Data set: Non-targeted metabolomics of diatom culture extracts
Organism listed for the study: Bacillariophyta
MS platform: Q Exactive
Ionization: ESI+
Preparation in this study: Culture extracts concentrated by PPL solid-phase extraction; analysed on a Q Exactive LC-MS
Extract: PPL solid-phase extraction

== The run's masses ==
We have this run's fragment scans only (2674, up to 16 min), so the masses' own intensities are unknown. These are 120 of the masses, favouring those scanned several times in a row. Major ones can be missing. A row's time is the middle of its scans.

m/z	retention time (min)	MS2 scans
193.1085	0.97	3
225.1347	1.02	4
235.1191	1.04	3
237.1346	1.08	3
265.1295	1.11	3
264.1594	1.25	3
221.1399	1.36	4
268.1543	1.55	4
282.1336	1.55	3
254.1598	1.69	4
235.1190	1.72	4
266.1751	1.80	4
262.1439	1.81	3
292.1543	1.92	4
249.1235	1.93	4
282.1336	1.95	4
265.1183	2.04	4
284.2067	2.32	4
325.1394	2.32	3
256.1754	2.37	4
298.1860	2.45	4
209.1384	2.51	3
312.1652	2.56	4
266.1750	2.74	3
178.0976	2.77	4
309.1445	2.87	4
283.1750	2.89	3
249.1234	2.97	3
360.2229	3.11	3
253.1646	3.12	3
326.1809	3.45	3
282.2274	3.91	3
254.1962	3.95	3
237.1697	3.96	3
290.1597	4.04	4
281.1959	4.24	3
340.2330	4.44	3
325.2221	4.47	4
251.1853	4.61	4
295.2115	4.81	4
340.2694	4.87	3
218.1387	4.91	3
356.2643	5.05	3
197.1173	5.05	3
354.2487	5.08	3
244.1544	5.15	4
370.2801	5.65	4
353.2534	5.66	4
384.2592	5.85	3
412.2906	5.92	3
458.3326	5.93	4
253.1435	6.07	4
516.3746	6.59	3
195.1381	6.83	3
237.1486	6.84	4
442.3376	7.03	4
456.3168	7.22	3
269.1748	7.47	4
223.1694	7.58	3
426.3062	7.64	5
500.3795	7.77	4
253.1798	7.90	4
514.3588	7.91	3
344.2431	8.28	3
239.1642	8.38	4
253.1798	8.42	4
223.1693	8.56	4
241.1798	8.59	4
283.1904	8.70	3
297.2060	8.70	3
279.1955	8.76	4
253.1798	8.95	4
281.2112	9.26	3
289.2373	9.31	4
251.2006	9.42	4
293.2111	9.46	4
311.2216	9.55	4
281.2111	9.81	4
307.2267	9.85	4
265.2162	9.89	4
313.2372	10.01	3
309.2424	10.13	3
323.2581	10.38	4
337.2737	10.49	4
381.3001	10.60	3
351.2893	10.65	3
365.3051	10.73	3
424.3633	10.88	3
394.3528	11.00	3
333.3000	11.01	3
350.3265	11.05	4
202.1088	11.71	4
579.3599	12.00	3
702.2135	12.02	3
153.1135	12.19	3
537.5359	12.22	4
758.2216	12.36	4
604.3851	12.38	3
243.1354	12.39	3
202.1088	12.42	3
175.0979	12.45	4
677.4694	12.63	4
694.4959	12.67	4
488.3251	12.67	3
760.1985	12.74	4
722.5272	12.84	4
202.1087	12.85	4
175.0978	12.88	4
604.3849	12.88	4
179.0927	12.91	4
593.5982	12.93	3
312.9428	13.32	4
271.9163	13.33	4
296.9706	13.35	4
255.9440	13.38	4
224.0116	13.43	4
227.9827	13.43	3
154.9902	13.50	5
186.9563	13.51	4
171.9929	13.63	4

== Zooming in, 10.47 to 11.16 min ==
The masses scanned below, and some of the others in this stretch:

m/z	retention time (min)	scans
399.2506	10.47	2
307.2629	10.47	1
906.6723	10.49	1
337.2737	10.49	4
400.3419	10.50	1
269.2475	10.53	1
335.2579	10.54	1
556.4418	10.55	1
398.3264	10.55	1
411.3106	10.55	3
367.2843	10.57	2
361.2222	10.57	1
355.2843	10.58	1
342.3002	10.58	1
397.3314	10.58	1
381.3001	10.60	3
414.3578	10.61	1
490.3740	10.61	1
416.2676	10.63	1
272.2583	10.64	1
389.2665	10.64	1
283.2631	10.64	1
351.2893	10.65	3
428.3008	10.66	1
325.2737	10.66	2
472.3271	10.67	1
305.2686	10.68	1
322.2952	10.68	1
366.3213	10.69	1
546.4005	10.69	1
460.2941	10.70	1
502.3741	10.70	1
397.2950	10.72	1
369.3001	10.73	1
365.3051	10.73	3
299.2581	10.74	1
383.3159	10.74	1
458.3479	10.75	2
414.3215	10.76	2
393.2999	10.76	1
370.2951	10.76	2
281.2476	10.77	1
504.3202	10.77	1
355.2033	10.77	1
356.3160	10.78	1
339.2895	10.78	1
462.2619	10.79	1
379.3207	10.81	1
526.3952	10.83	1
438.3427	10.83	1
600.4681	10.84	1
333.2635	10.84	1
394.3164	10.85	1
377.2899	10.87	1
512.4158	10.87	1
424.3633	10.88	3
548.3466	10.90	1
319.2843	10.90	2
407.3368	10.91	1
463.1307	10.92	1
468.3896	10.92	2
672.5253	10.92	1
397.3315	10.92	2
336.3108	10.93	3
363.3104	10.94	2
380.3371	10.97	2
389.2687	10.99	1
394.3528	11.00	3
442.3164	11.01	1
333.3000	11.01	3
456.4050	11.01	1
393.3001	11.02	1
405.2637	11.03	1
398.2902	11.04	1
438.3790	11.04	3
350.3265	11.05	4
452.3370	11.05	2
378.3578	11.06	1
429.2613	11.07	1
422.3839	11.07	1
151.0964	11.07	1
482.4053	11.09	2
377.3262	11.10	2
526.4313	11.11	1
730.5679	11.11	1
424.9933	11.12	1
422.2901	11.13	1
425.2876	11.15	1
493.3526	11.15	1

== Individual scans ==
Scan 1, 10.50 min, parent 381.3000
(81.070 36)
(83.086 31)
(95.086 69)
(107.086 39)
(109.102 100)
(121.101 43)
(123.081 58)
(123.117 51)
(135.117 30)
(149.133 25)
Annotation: The ion is C23H41O4+. Estimated probability 1.00.
Peak formulas, by exact mass:
m/z 81.070 C6H9+
m/z 83.086 C6H11+
m/z 95.086 C7H11+
m/z 107.086 C8H11+
m/z 109.102 C8H13+
m/z 123.117 C9H15+
m/z 135.117 C10H15+
m/z 149.133 C11H17+

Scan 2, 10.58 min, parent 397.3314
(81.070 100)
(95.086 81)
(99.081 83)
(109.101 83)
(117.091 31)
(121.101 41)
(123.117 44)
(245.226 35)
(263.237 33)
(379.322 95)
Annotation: Probably MG 21:2, C24H44O4, as [M+H]+. Estimated probability 0.83.
Peak formulas, by exact mass:
m/z 81.070 C6H9+
m/z 95.086 C7H11+
m/z 99.081 C6H11O+
m/z 109.101 C8H13+
m/z 117.091 C6H13O2+
m/z 123.117 C9H15+
m/z 379.322 C24H43O3+ loss of H2O

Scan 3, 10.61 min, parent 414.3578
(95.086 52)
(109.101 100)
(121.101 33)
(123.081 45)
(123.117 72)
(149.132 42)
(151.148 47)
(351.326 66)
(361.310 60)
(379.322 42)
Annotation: Appears at about the same time as scan 2, and together they fit one molecule, C24H44O4, as [M+H]+ there and [M+NH4]+ here. That would make the ion C24H48NO4+.
Peak formulas, by exact mass:
m/z 95.086 C7H11+
m/z 109.101 C8H13+
m/z 123.117 C9H15+
m/z 149.132 C11H17+
m/z 151.148 C11H19+
m/z 379.322 C24H43O3+ loss of H2O + NH3

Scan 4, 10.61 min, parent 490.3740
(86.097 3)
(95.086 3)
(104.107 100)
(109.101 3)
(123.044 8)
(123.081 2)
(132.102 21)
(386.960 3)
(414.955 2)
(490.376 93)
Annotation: Tentatively LDGCC 16:0, CCCCCCCCCCCCCCCC(=O)OCC(O)COC(OCC[N+](C)(C)C)C(=O)[O-] or a related isomer (C26H51NO7, [M+H]+). Estimated probability 0.68.
Peak formulas, by exact mass:
m/z 104.107 C5H14NO+
m/z 123.044 C7H7O2+
m/z 132.102 C6H14NO2+
m/z 490.376 precursor

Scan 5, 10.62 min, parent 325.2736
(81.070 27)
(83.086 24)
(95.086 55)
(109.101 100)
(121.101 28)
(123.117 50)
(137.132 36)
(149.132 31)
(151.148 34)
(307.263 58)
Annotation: C20H37O3+; most likely C20H36O3 as [M+H]+. No structure assigned. Estimated probability 0.78.
Peak formulas, by exact mass:
m/z 81.070 C6H9+
m/z 83.086 C6H11+
m/z 95.086 C7H11+
m/z 109.101 C8H13+
m/z 123.117 C9H15+
m/z 137.132 C10H17+ loss of C10H20O3
m/z 149.132 C11H17+ loss of C9H20O3
m/z 151.148 C11H19+ loss of C9H18O3

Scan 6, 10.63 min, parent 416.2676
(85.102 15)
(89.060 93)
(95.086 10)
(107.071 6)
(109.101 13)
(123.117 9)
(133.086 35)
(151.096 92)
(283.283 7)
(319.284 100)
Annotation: Tentative composition C18H42NO7S+. Estimated probability 0.61.
Peak formulas, by exact mass:
m/z 85.102 C6H13+
m/z 89.060 C4H9O2+
m/z 95.086 C7H11+
m/z 107.071 C4H11O3+
m/z 109.101 C8H13+
m/z 123.117 C9H15+
m/z 133.086 C6H13O3+
m/z 151.096 C6H15O4+

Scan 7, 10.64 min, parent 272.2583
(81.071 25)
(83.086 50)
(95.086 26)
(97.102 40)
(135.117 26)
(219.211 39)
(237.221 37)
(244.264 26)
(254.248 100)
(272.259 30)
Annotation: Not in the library, but it fragments like 16-hydroxypalmitic acid (O=C(O)CCCCCCCCCCCCCCCO) offset by -0.9840 = +HN -O. 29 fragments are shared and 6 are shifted. Ion C16H34NO2+, neutral C16H33NO2. Likely change: O replaced by NH (such as acid to amide). The formula is firmer than the structure.
Peak formulas, by exact mass:
m/z 81.071 C6H9+
m/z 83.086 C6H11+ loss of C10H23NO2
m/z 95.086 C7H11+
m/z 97.102 C7H13+ loss of C9H21NO2
m/z 135.117 C10H15+
m/z 219.211 C16H27+ loss of 2 H2O + NH3
m/z 237.221 C16H29O+ loss of H2O + NH3
m/z 254.248 C16H32NO+ loss of H2O
m/z 272.259 precursor

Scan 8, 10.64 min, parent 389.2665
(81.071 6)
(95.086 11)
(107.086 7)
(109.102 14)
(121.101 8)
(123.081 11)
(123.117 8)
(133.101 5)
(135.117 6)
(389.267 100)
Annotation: The ion is C22H38NaO4+. This ion alone may not settle the call. Estimated probability 0.97.
Peak formulas, by exact mass:
m/z 81.071 C6H9+
m/z 95.086 C7H11+
m/z 107.086 C8H11+
m/z 109.102 C8H13+
m/z 123.117 C9H15+
m/z 133.101 C10H13+
m/z 135.117 C10H15+
m/z 389.267 precursor

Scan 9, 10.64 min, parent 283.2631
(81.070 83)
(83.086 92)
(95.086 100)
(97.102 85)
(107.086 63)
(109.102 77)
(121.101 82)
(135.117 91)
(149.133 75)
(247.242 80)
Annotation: The ion is C18H35O2+. Estimated probability 1.00.
Peak formulas, by exact mass:
m/z 81.070 C6H9+
m/z 83.086 C6H11+
m/z 95.086 C7H11+ loss of C11H24O2
m/z 97.102 C7H13+ loss of C11H22O2
m/z 107.086 C8H11+
m/z 109.102 C8H13+ loss of C10H22O2
m/z 135.117 C10H15+
m/z 149.133 C11H17+
m/z 247.242 C18H31+ loss of 2 H2O

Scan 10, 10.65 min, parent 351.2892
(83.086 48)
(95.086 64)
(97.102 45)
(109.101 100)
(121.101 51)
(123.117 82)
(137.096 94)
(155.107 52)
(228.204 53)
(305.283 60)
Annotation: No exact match. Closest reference: FA 18:2 ([M+H]+ 281.2475), shifted by +70.0419 (+C4H6O). (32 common, 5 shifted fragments) Likely C22H38O3, observed as [M+H]+. The link is tentative.
Peak formulas, by exact mass:
m/z 83.086 C6H11+
m/z 95.086 C7H11+
m/z 97.102 C7H13+
m/z 109.101 C8H13+
m/z 123.117 C9H15+
m/z 137.096 C9H13O+

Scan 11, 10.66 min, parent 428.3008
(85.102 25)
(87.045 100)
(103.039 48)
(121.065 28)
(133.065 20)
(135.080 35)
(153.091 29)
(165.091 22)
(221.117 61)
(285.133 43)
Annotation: Tentatively 2-[2-[2-[2-(4-nonylphenoxy)ethoxy]ethoxy]ethoxy]acetic acid, CCCCCCCCCc1ccc(OCCOCCOCCOCC(=O)O)cc1 or a related isomer (C23H38O6, [M+NH4]+). Estimated probability 0.51.
Candidates for C23H38O6 [M+NH4]+, with the chance of each:
2-[2-[2-[2-(4-nonylphenoxy)ethoxy]ethoxy]ethoxy]acetic acid, CCCCCCCCCc1ccc(OCCOCCOCCOCC(=O)O)cc1 0.13
CCC(C)CCC(CC)c1ccc(OCCOCCOCCOCC(=O)O)cc1 0.04
none of these 0.83
Peak formulas, by exact mass:
m/z 85.102 C6H13+
m/z 87.045 C4H7O2+
m/z 103.039 C4H7O3+
m/z 121.065 C8H9O+
m/z 133.065 C9H9O+
m/z 135.080 C9H11O+
m/z 153.091 C9H13O2+
m/z 165.091 C10H13O2+
m/z 221.117 C13H17O3+

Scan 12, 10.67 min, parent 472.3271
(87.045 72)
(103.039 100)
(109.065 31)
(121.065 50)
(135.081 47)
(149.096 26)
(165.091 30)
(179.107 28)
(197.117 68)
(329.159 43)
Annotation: Tentatively CCCCCCCCCc1ccc(OCCOCCOCCOCCOCC(=O)O)cc1 or a related isomer (C25H42O7, [M+NH4]+). Estimated probability 0.52.
Candidates for C25H42O7 [M+NH4]+, with the chance of each:
CCCCCCCCCc1ccc(OCCOCCOCCOCCOCC(=O)O)cc1 0.21
CCC(C)CCC(CC)c1ccc(OCCOCCOCCOCCOCC(=O)O)cc1 0.09
CCCCCCC(C)(C)c1ccc(OCCOCCOCCOCCOCC(=O)O)cc1 (in silico) 0.05
none of these 0.65
Peak formulas, by exact mass:
m/z 87.045 C4H7O2+
m/z 103.039 C4H7O3+
m/z 109.065 C7H9O+
m/z 121.065 C8H9O+
m/z 135.081 C9H11O+
m/z 149.096 C10H13O+
m/z 165.091 C10H13O2+
m/z 179.107 C11H15O2+
m/z 197.117 C11H17O3+

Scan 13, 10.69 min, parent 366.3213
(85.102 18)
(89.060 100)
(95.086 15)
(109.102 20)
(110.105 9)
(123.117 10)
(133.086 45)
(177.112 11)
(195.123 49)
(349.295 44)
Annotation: Tentatively 2-[2-[2-(2-undecoxyethoxy)ethoxy]ethoxy]ethanol, CCCCCCCCCCCOCCOCCOCCOCCO or a related isomer (C19H40O5, [M+NH4]+). Estimated probability 0.51. Class: Organooxygen compounds.
Candidates for C19H40O5 [M+NH4]+, with the chance of each:
2-[2-[2-(2-undecoxyethoxy)ethoxy]ethoxy]ethanol, CCCCCCCCCCCOCCOCCOCCOCCO 0.26
none of these 0.74
Peak formulas, by exact mass:
m/z 85.102 C6H13+
m/z 95.086 C7H11+
m/z 109.102 C8H13+
m/z 123.117 C9H15+
m/z 195.123 C8H19O5+ loss of C11H25N
m/z 349.295 C19H41O5+ loss of NH3

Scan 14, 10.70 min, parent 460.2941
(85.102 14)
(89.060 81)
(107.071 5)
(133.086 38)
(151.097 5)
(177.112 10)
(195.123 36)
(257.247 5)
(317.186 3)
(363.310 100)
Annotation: The ion is C20H46NO8S+. Estimated probability 0.99.
Peak formulas, by exact mass:
m/z 85.102 C6H13+
m/z 89.060 C4H9O2+
m/z 107.071 C4H11O3+
m/z 133.086 C6H13O3+
m/z 151.097 C6H15O4+
m/z 177.112 C8H17O4+
m/z 195.123 C8H19O5+
m/z 257.247 C16H33O2+

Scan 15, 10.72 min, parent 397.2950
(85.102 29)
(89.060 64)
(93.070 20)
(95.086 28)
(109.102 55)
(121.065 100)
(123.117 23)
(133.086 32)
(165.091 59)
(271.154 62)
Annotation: C23H41O5+; most likely C23H40O5 as [M+H]+. No structure assigned. Estimated probability 0.94.
Candidates for C23H40O5 [M+H]+, with the chance of each:
nonoxynol 4, CCCCCCCCCc1ccc(OCCOCCOCCOCCO)cc1 0.29
CCCCCCC(C)(C)c1ccc(OCCOCCOCCOCCO)cc1 0.12
none of these 0.59
Peak formulas, by exact mass:
m/z 85.102 C6H13+
m/z 93.070 C7H9+
m/z 95.086 C7H11+
m/z 109.102 C8H13+
m/z 121.065 C8H9O+
m/z 123.117 C9H15+
m/z 165.091 C10H13O2+
m/z 271.154 C14H23O5+ loss of C9H18

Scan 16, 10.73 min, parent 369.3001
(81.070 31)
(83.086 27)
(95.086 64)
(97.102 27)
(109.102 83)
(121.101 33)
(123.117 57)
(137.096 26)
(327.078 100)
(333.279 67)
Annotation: The ion is C22H41O4+. Estimated probability 1.00. Class: Fatty Acyls.
Peak formulas, by exact mass:
m/z 81.070 C6H9+
m/z 83.086 C6H11+
m/z 95.086 C7H11+
m/z 97.102 C7H13+
m/z 109.102 C8H13+
m/z 123.117 C9H15+
m/z 137.096 C9H13O+

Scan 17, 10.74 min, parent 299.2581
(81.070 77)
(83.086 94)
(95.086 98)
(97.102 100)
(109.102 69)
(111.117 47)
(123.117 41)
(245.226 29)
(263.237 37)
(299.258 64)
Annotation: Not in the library, but it fragments like FA 18:2 offset by +18.0106 = +H2O. 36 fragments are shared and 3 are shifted. Ion formula C18H35O3+. Most simply water added: a hydrated form, or a less dehydrated ion of the same compound, position undetermined. The link is tentative.
Peak formulas, by exact mass:
m/z 81.070 C6H9+
m/z 83.086 C6H11+
m/z 95.086 C7H11+
m/z 97.102 C7H13+
m/z 109.102 C8H13+ loss of C10H22O3
m/z 111.117 C8H15+ loss of C10H20O3
m/z 123.117 C9H15+ loss of C9H20O3
m/z 245.226 C18H29+ loss of 3 H2O
m/z 263.237 C18H31O+ loss of 2 H2O
m/z 299.258 precursor

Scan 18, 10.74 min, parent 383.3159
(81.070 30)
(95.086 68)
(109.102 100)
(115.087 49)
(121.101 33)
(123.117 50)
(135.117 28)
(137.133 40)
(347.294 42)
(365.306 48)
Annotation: The ion is C23H43O4+. Estimated probability 1.00.
Peak formulas, by exact mass:
m/z 81.070 C6H9+
m/z 95.086 C7H11+
m/z 109.102 C8H13+
m/z 123.117 C9H15+
m/z 135.117 C10H15+
m/z 137.133 C10H17+
m/z 347.294 C23H39O2+ loss of 2 H2O
m/z 365.306 C23H41O3+ loss of H2O

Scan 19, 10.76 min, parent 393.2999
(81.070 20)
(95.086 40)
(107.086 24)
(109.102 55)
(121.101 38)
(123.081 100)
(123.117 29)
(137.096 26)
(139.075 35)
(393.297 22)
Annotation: The ion is C24H41O4+. Estimated probability 0.99.
Peak formulas, by exact mass:
m/z 81.070 C6H9+
m/z 95.086 C7H11+
m/z 107.086 C8H11+
m/z 109.102 C8H13+
m/z 123.117 C9H15+
m/z 137.096 C9H13O+
m/z 139.075 C8H11O2+
m/z 393.297 precursor

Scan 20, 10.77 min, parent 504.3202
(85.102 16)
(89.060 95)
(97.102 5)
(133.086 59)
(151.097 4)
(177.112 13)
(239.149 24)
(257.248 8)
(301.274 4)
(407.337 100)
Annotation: [M+NH4]+ of C22H46O9S; probably C12-alkyl-5-ethoxy-sulfate, CCCCCCCCCCCCOCCOCCOCCOCCOCCOS(=O)(=O)O or a near isomer. Estimated probability 0.74.
Peak formulas, by exact mass:
m/z 85.102 C6H13+
m/z 89.060 C4H9O2+
m/z 97.102 C7H13+
m/z 133.086 C6H13O3+
m/z 151.097 C6H15O4+
m/z 177.112 C8H17O4+
m/z 239.149 C10H23O6+
m/z 257.248 C16H33O2+
m/z 407.337 C22H47O6+ loss of H3NO3S

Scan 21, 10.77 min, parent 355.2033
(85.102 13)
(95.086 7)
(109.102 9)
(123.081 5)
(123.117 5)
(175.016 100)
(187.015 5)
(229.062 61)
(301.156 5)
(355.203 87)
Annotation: C19H32O4P+; most likely C19H31O4P as [M+H]+. No structure assigned. Estimated probability 0.91.
Peak formulas, by exact mass:
m/z 85.102 C6H13+
m/z 95.086 C7H11+
m/z 109.102 C8H13+
m/z 123.117 C9H15+
m/z 175.016 C6H8O4P+ loss of C13H24
m/z 187.015 C7H8O4P+ loss of C12H24
m/z 229.062 C10H14O4P+ loss of C9H18
m/z 355.203 precursor

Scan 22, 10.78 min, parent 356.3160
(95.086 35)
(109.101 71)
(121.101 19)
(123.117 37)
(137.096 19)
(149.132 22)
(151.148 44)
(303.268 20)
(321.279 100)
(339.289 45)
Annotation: C21H42NO3+; most likely C21H38O3 as [M+NH4]+. No structure assigned. Estimated probability 0.98.
Peak formulas, by exact mass:
m/z 95.086 C7H11+
m/z 109.101 C8H13+
m/z 123.117 C9H15+
m/z 137.096 C9H13O+
m/z 149.132 C11H17+
m/z 151.148 C11H19+

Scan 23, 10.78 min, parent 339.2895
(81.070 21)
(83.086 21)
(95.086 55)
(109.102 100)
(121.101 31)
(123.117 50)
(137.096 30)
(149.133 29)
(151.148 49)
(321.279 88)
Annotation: Elutes with scan 22, and together they fit one molecule, C21H38O3, as [M+NH4]+ there and [M+H]+ here. That would make the ion C21H39O3+.
Peak formulas, by exact mass:
m/z 81.070 C6H9+
m/z 83.086 C6H11+
m/z 95.086 C7H11+
m/z 109.102 C8H13+
m/z 123.117 C9H15+
m/z 137.096 C9H13O+
m/z 149.133 C11H17+ loss of C10H22O3
m/z 151.148 C11H19+ loss of C10H20O3

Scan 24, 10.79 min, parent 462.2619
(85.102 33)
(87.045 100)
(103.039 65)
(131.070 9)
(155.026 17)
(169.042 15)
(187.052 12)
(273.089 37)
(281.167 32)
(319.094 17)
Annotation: Tentative composition C23H41ClNO6+. Estimated probability 0.56.
Candidates for C23H37ClO6 [M+NH4]+, with the chance of each:
CCCCCCC(C)(C)c1ccc(OCCOCCOCCOCC(=O)O)c(Cl)c1 (in silico) 0.11
none of these 0.89
Peak formulas, by exact mass:
m/z 85.102 C6H13+
m/z 87.045 C4H7O2+
m/z 103.039 C4H7O3+
m/z 131.070 C6H11O3+
m/z 155.026 C8H8ClO+
m/z 169.042 C9H10ClO+
m/z 187.052 C9H12ClO2+
m/z 273.089 C13H18ClO4+ loss of C10H23NO2
m/z 281.167 C17H26ClO+ loss of C6H15NO5
m/z 319.094 C14H20ClO6+ loss of C9H21N

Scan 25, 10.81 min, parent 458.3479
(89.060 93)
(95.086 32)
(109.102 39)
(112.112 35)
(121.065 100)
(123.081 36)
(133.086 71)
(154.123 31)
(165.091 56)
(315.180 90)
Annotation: The ion is C25H48NO6+. Estimated probability 0.99.
Peak formulas, by exact mass:
m/z 95.086 C7H11+
m/z 109.102 C8H13+
m/z 121.065 C8H9O+
m/z 154.123 C9H16NO+
m/z 165.091 C10H13O2+

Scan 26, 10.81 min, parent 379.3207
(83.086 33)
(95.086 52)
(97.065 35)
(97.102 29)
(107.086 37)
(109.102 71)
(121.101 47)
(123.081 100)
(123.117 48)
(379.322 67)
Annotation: The ion is C24H43O3+. Estimated probability 0.95.
Peak formulas, by exact mass:
m/z 83.086 C6H11+
m/z 95.086 C7H11+
m/z 97.065 C6H9O+
m/z 97.102 C7H13+
m/z 107.086 C8H11+
m/z 109.102 C8H13+
m/z 123.117 C9H15+
m/z 379.322 precursor

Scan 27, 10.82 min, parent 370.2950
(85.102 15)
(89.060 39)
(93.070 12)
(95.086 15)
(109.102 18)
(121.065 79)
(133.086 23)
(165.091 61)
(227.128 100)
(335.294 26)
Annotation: C21H40NO4+; most likely C21H36O4 as [M+NH4]+. No structure assigned. Estimated probability 0.94.
Candidates for C21H36O4 [M+NH4]+, with the chance of each:
CCCCCCC(C)(C)c1ccc(OCCOCCOCCO)cc1 0.29
none of these 0.71
Peak formulas, by exact mass:
m/z 85.102 C6H13+
m/z 93.070 C7H9+
m/z 95.086 C7H11+
m/z 109.102 C8H13+
m/z 121.065 C8H9O+
m/z 165.091 C10H13O2+
m/z 227.128 C12H19O4+ loss of C9H21N

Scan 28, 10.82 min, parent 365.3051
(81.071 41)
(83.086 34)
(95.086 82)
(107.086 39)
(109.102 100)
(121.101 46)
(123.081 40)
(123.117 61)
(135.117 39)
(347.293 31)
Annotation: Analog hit: FA 20:2 | [M+H]+ | delta +56.0262 | +C3H4O. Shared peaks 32, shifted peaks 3. That gives C23H40O3 ([M+H]+). The formula is firmer than the structure.
Peak formulas, by exact mass:
m/z 81.071 C6H9+
m/z 83.086 C6H11+
m/z 95.086 C7H11+
m/z 107.086 C8H11+
m/z 109.102 C8H13+
m/z 123.117 C9H15+
m/z 135.117 C10H15+

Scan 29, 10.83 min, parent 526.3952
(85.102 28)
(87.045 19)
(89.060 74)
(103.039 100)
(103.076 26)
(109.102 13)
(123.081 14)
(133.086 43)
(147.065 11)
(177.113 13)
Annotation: C26H56NO9+; most likely C26H52O9 as [M+NH4]+. No structure assigned. Estimated probability 0.94.
Candidates for C26H52O9 [M+NH4]+, with the chance of each:
CCCCCCCCCCCCOCCOCCOCCOCCOCCOCCOCC(=O)O 0.18
none of these 0.82
Peak formulas, by exact mass:
m/z 85.102 C6H13+
m/z 87.045 C4H7O2+
m/z 89.060 C4H9O2+
m/z 103.039 C4H7O3+
m/z 103.076 C5H11O2+
m/z 109.102 C8H13+
m/z 133.086 C6H13O3+
m/z 147.065 C6H11O4+
m/z 177.113 C8H17O4+

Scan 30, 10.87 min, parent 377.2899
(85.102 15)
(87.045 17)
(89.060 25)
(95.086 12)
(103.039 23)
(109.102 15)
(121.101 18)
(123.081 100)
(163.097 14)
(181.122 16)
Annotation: C20H41O6+; most likely C20H40O6 as [M+H]+. No structure assigned. Estimated probability 0.86.
Peak formulas, by exact mass:
m/z 85.102 C6H13+
m/z 87.045 C4H7O2+
m/z 89.060 C4H9O2+
m/z 95.086 C7H11+
m/z 103.039 C4H7O3+
m/z 109.102 C8H13+
m/z 163.097 C7H15O4+
m/z 181.122 C11H17O2+

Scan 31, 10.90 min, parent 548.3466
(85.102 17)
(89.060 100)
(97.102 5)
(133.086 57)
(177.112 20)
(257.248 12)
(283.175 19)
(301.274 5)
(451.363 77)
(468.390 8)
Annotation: Tentatively CCCCCCCCCCCCOCCOCCOCCOCCOCCOCCOS(=O)(=O)O or a related isomer (C24H50O10S, [M+NH4]+). Estimated probability 0.70.
Peak formulas, by exact mass:
m/z 85.102 C6H13+
m/z 89.060 C4H9O2+
m/z 97.102 C7H13+
m/z 133.086 C6H13O3+
m/z 177.112 C8H17O4+
m/z 257.248 C16H33O2+
m/z 283.175 C12H27O7+
m/z 301.274 C18H37O3+
m/z 451.363 C24H51O7+ loss of H3NO3S

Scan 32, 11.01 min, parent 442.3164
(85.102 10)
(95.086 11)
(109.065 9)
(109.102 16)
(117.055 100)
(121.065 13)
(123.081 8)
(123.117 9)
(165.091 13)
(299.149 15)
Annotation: Tentatively CCCCCCCCCc1ccc(OCCOCCOCCOCC(=O)OC)cc1 or a related isomer (C24H40O6, [M+NH4]+). Estimated probability 0.51.
Candidates for C24H40O6 [M+NH4]+, with the chance of each:
CCCCCCCCCc1ccc(OCCOCCOCCOCC(=O)OC)cc1 0.17
none of these 0.83
Peak formulas, by exact mass:
m/z 85.102 C6H13+
m/z 95.086 C7H11+
m/z 109.065 C7H9O+
m/z 109.102 C8H13+
m/z 117.055 C5H9O3+
m/z 121.065 C8H9O+
m/z 123.117 C9H15+
m/z 165.091 C10H13O2+

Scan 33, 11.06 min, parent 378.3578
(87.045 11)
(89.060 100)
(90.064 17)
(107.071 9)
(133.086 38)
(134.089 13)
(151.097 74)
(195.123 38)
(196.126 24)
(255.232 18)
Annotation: Tentative composition C21H48NO4+. Estimated probability 0.62.
Candidates for C21H44O4 [M+NH4]+, with the chance of each:
2-[2-(2-pentadecoxyethoxy)ethoxy]ethanol, CCCCCCCCCCCCCCCOCCOCCOCCO 0.47
none of these 0.53
Peak formulas, by exact mass:
m/z 87.045 C4H7O2+
m/z 107.071 C4H11O3+
m/z 151.097 C6H15O4+

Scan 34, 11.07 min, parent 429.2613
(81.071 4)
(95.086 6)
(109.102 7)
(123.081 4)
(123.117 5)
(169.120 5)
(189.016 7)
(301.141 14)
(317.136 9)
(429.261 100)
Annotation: C24H38NaO5+; most likely C24H38O5 as [M+Na]+. No structure assigned. Estimated probability 0.95.
Peak formulas, by exact mass:
m/z 81.071 C6H9+
m/z 95.086 C7H11+
m/z 109.102 C8H13+
m/z 123.117 C9H15+
m/z 169.120 C8H18NaO2+
m/z 189.016 C8H6NaO4+
m/z 317.136 C16H22NaO5+ loss of C8H16
m/z 429.261 precursor

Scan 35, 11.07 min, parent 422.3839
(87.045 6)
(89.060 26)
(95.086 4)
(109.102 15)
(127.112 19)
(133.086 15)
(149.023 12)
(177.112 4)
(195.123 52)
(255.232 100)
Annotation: Tentative composition C23H52NO5+. Estimated probability 0.86.
Peak formulas, by exact mass:
m/z 87.045 C4H7O2+
m/z 95.086 C7H11+
m/z 109.102 C8H13+
m/z 127.112 C8H15O+
m/z 195.123 C8H19O5+

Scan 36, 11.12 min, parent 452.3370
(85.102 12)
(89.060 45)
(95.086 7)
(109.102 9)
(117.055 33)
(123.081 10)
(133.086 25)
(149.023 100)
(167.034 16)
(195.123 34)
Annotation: Tentative composition C26H46NO5+. Estimated probability 0.80.
Peak formulas, by exact mass:
m/z 85.102 C6H13+
m/z 95.086 C7H11+
m/z 109.102 C8H13+
m/z 117.055 C5H9O3+
m/z 149.023 C8H5O3+
m/z 167.034 C8H7O4+
m/z 195.123 C8H19O5+

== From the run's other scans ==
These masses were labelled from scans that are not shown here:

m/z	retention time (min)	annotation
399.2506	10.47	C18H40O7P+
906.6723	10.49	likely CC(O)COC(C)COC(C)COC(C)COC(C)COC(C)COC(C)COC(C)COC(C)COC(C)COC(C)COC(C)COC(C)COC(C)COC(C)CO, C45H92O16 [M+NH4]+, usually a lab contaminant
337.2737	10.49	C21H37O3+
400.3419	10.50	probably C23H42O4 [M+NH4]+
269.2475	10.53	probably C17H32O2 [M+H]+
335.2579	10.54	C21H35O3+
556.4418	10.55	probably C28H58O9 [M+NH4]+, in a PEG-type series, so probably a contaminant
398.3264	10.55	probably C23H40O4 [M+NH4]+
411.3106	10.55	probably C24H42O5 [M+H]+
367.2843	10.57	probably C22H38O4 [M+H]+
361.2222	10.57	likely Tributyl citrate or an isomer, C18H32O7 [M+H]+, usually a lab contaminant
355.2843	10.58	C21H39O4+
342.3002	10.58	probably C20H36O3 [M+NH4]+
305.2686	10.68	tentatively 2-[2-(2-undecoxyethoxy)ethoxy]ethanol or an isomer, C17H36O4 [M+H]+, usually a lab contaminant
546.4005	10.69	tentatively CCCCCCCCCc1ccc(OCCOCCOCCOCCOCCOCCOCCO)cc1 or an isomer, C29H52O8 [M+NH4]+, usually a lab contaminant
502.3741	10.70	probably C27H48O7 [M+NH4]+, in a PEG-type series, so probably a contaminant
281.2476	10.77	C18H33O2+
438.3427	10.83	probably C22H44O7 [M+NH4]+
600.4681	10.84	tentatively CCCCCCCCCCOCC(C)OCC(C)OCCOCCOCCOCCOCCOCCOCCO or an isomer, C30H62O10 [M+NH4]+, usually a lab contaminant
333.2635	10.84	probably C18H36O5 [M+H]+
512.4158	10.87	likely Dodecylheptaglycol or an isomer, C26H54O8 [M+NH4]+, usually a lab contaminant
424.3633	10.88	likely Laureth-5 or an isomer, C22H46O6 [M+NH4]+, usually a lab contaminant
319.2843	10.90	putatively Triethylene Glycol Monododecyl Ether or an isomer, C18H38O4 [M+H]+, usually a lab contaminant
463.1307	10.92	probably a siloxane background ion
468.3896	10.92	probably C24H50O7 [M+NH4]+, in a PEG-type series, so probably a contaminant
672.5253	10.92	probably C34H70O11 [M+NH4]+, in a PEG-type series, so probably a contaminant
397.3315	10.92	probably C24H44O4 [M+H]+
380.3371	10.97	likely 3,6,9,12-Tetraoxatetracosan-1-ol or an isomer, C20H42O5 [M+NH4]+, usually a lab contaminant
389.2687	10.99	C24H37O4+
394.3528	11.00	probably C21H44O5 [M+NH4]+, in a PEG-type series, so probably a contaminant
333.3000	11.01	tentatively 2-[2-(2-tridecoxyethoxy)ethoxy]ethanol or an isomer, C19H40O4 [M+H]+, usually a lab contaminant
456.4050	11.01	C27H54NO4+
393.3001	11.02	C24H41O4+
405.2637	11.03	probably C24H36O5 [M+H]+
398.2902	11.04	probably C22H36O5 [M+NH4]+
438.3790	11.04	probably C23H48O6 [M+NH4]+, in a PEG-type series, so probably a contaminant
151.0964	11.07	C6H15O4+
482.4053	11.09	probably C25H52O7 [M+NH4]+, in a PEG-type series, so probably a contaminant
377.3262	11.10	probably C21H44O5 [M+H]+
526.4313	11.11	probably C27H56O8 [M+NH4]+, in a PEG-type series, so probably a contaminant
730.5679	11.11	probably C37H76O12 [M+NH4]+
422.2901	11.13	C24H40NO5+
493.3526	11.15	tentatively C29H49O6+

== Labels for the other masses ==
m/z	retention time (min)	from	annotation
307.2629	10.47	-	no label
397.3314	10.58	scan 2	likely MG 21:2, C24H44O4 [M+H]+
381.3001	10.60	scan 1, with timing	probably [M+H]+ of the molecule that gives 398.3264 (C23H40O4)
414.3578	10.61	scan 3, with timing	probably [M+NH4]+ of the molecule that gives 397.3314 (likely MG 21:2)
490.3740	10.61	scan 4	tentatively LDGCC 16:0 or an isomer, C26H51NO7 [M+H]+
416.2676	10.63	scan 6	tentatively C18H42NO7S+
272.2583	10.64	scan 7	C16H34NO2+
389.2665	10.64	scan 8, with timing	probably [M+Na]+ of the molecule that gives 367.2843 (C22H38O4)
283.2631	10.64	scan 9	C18H35O2+
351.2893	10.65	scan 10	probably C22H38O3 [M+H]+
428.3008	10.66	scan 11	tentatively 2-[2-[2-[2-(4-nonylphenoxy)ethoxy]ethoxy]ethoxy]acetic acid or an isomer, C23H38O6 [M+NH4]+, usually a lab contaminant
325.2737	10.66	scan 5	probably C20H36O3 [M+H]+
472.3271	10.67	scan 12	tentatively CCCCCCCCCc1ccc(OCCOCCOCCOCCOCC(=O)O)cc1 or an isomer, C25H42O7 [M+NH4]+, usually a lab contaminant
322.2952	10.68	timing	probably [M+NH4]+ of the molecule that gives 305.2686 (tentatively 2-[2-(2-undecoxyethoxy)ethoxy]ethanol or an isomer), usually a lab contaminant
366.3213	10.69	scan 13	tentatively 2-[2-[2-(2-undecoxyethoxy)ethoxy]ethoxy]ethanol or an isomer, C19H40O5 [M+NH4]+, usually a lab contaminant
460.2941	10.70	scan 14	C20H46NO8S+
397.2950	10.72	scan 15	probably C23H40O5 [M+H]+
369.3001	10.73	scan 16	C22H41O4+
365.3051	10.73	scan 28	probably C23H40O3 [M+H]+
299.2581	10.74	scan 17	C18H35O3+
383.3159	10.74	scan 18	C23H43O4+
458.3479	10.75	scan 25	C25H48NO6+, in a PEG-type series, so probably a contaminant
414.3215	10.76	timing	probably [M+NH4]+ of the molecule that gives 397.2950 (C23H40O5)
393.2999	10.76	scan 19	C24H41O4+
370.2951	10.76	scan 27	probably C21H36O4 [M+NH4]+, in a PEG-type series, so probably a contaminant
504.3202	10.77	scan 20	likely C12-alkyl-5-ethoxy-sulfate or an isomer, C22H46O9S [M+NH4]+, usually a lab contaminant
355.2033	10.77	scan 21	probably C19H31O4P [M+H]+
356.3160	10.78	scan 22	probably C21H38O3 [M+NH4]+
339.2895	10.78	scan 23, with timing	probably [M+H]+ of the molecule that gives 356.3160 (C21H38O3)
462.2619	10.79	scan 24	tentatively C23H41ClNO6+
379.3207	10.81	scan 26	C24H43O3+
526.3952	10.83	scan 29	probably C26H52O9 [M+NH4]+
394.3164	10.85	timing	probably [M+NH4]+ of the molecule that gives 377.2899 (C20H40O6)
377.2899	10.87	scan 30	probably C20H40O6 [M+H]+
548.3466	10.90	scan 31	tentatively CCCCCCCCCCCCOCCOCCOCCOCCOCCOCCOS(=O)(=O)O or an isomer, C24H50O10S [M+NH4]+, usually a lab contaminant
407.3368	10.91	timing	probably [M+H]+ of the molecule that gives 424.3633 (likely Laureth-5 or an isomer), usually a lab contaminant
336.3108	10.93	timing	probably [M+NH4]+ of the molecule that gives 319.2843 (putatively Triethylene Glycol Monododecyl Ether or an isomer), usually a lab contaminant
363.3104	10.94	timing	probably [M+H]+ of the molecule that gives 380.3371 (likely 3,6,9,12-Tetraoxatetracosan-1-ol or an isomer), usually a lab contaminant
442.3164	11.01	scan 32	tentatively CCCCCCCCCc1ccc(OCCOCCOCCOCC(=O)OC)cc1 or an isomer, C24H40O6 [M+NH4]+, usually a lab contaminant
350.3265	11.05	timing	probably [M+NH4]+ of the molecule that gives 333.3000 (tentatively 2-[2-(2-tridecoxyethoxy)ethoxy]ethanol or an isomer), usually a lab contaminant
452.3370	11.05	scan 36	tentatively C26H46NO5+
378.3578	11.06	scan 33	tentatively C21H48NO4+, in a PEG-type series, so probably a contaminant
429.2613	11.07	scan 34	probably C24H38O5 [M+Na]+
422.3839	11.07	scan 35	tentatively C23H52NO5+, in a PEG-type series, so probably a contaminant
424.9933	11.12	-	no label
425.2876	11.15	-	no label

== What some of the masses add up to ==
- At 10.55 min, 2 masses probably come from one molecule, C23H40O4: 398.3264 [M+NH4]+ and 381.3001 [M+H]+.
- At 10.57 min, 2 masses probably come from one molecule, C22H38O4: 367.2843 [M+H]+ and 389.2665 [M+Na]+.
- At 10.58 min, 2 masses probably come from one molecule, likely MG 21:2 (C24H44O4): 397.3314 [M+H]+ and 414.3578 [M+NH4]+.
- At 10.68 min, 2 masses probably come from one molecule, tentatively 2-[2-(2-undecoxyethoxy)ethoxy]ethanol or an isomer (C17H36O4), usually a lab contaminant: 305.2686 [M+H]+ and 322.2952 [M+NH4]+.
- At 10.72 min, 2 masses probably come from one molecule, C23H40O5: 397.2950 [M+H]+ and 414.3215 [M+NH4]+.
- At 10.78 min, 2 masses probably come from one molecule, C21H38O3: 356.3160 [M+NH4]+ and 339.2895 [M+H]+.
- At 10.87 min, 2 masses probably come from one molecule, C20H40O6: 377.2899 [M+H]+ and 394.3164 [M+NH4]+.
- At 10.88 min, 2 masses probably come from one molecule, likely Laureth-5 or an isomer (C22H46O6), usually a lab contaminant: 424.3633 [M+NH4]+ and 407.3368 [M+H]+.
- At 10.90 min, 2 masses probably come from one molecule, putatively Triethylene Glycol Monododecyl Ether or an isomer (C18H38O4), usually a lab contaminant: 319.2843 [M+H]+ and 336.3108 [M+NH4]+.
- At 10.97 min, 2 masses probably come from one molecule, likely 3,6,9,12-Tetraoxatetracosan-1-ol or an isomer (C20H42O5), usually a lab contaminant: 380.3371 [M+NH4]+ and 363.3104 [M+H]+.
- At 11.01 min, 2 masses probably come from one molecule, tentatively 2-[2-(2-tridecoxyethoxy)ethoxy]ethanol or an isomer (C19H40O4), usually a lab contaminant: 333.3000 [M+H]+ and 350.3265 [M+NH4]+.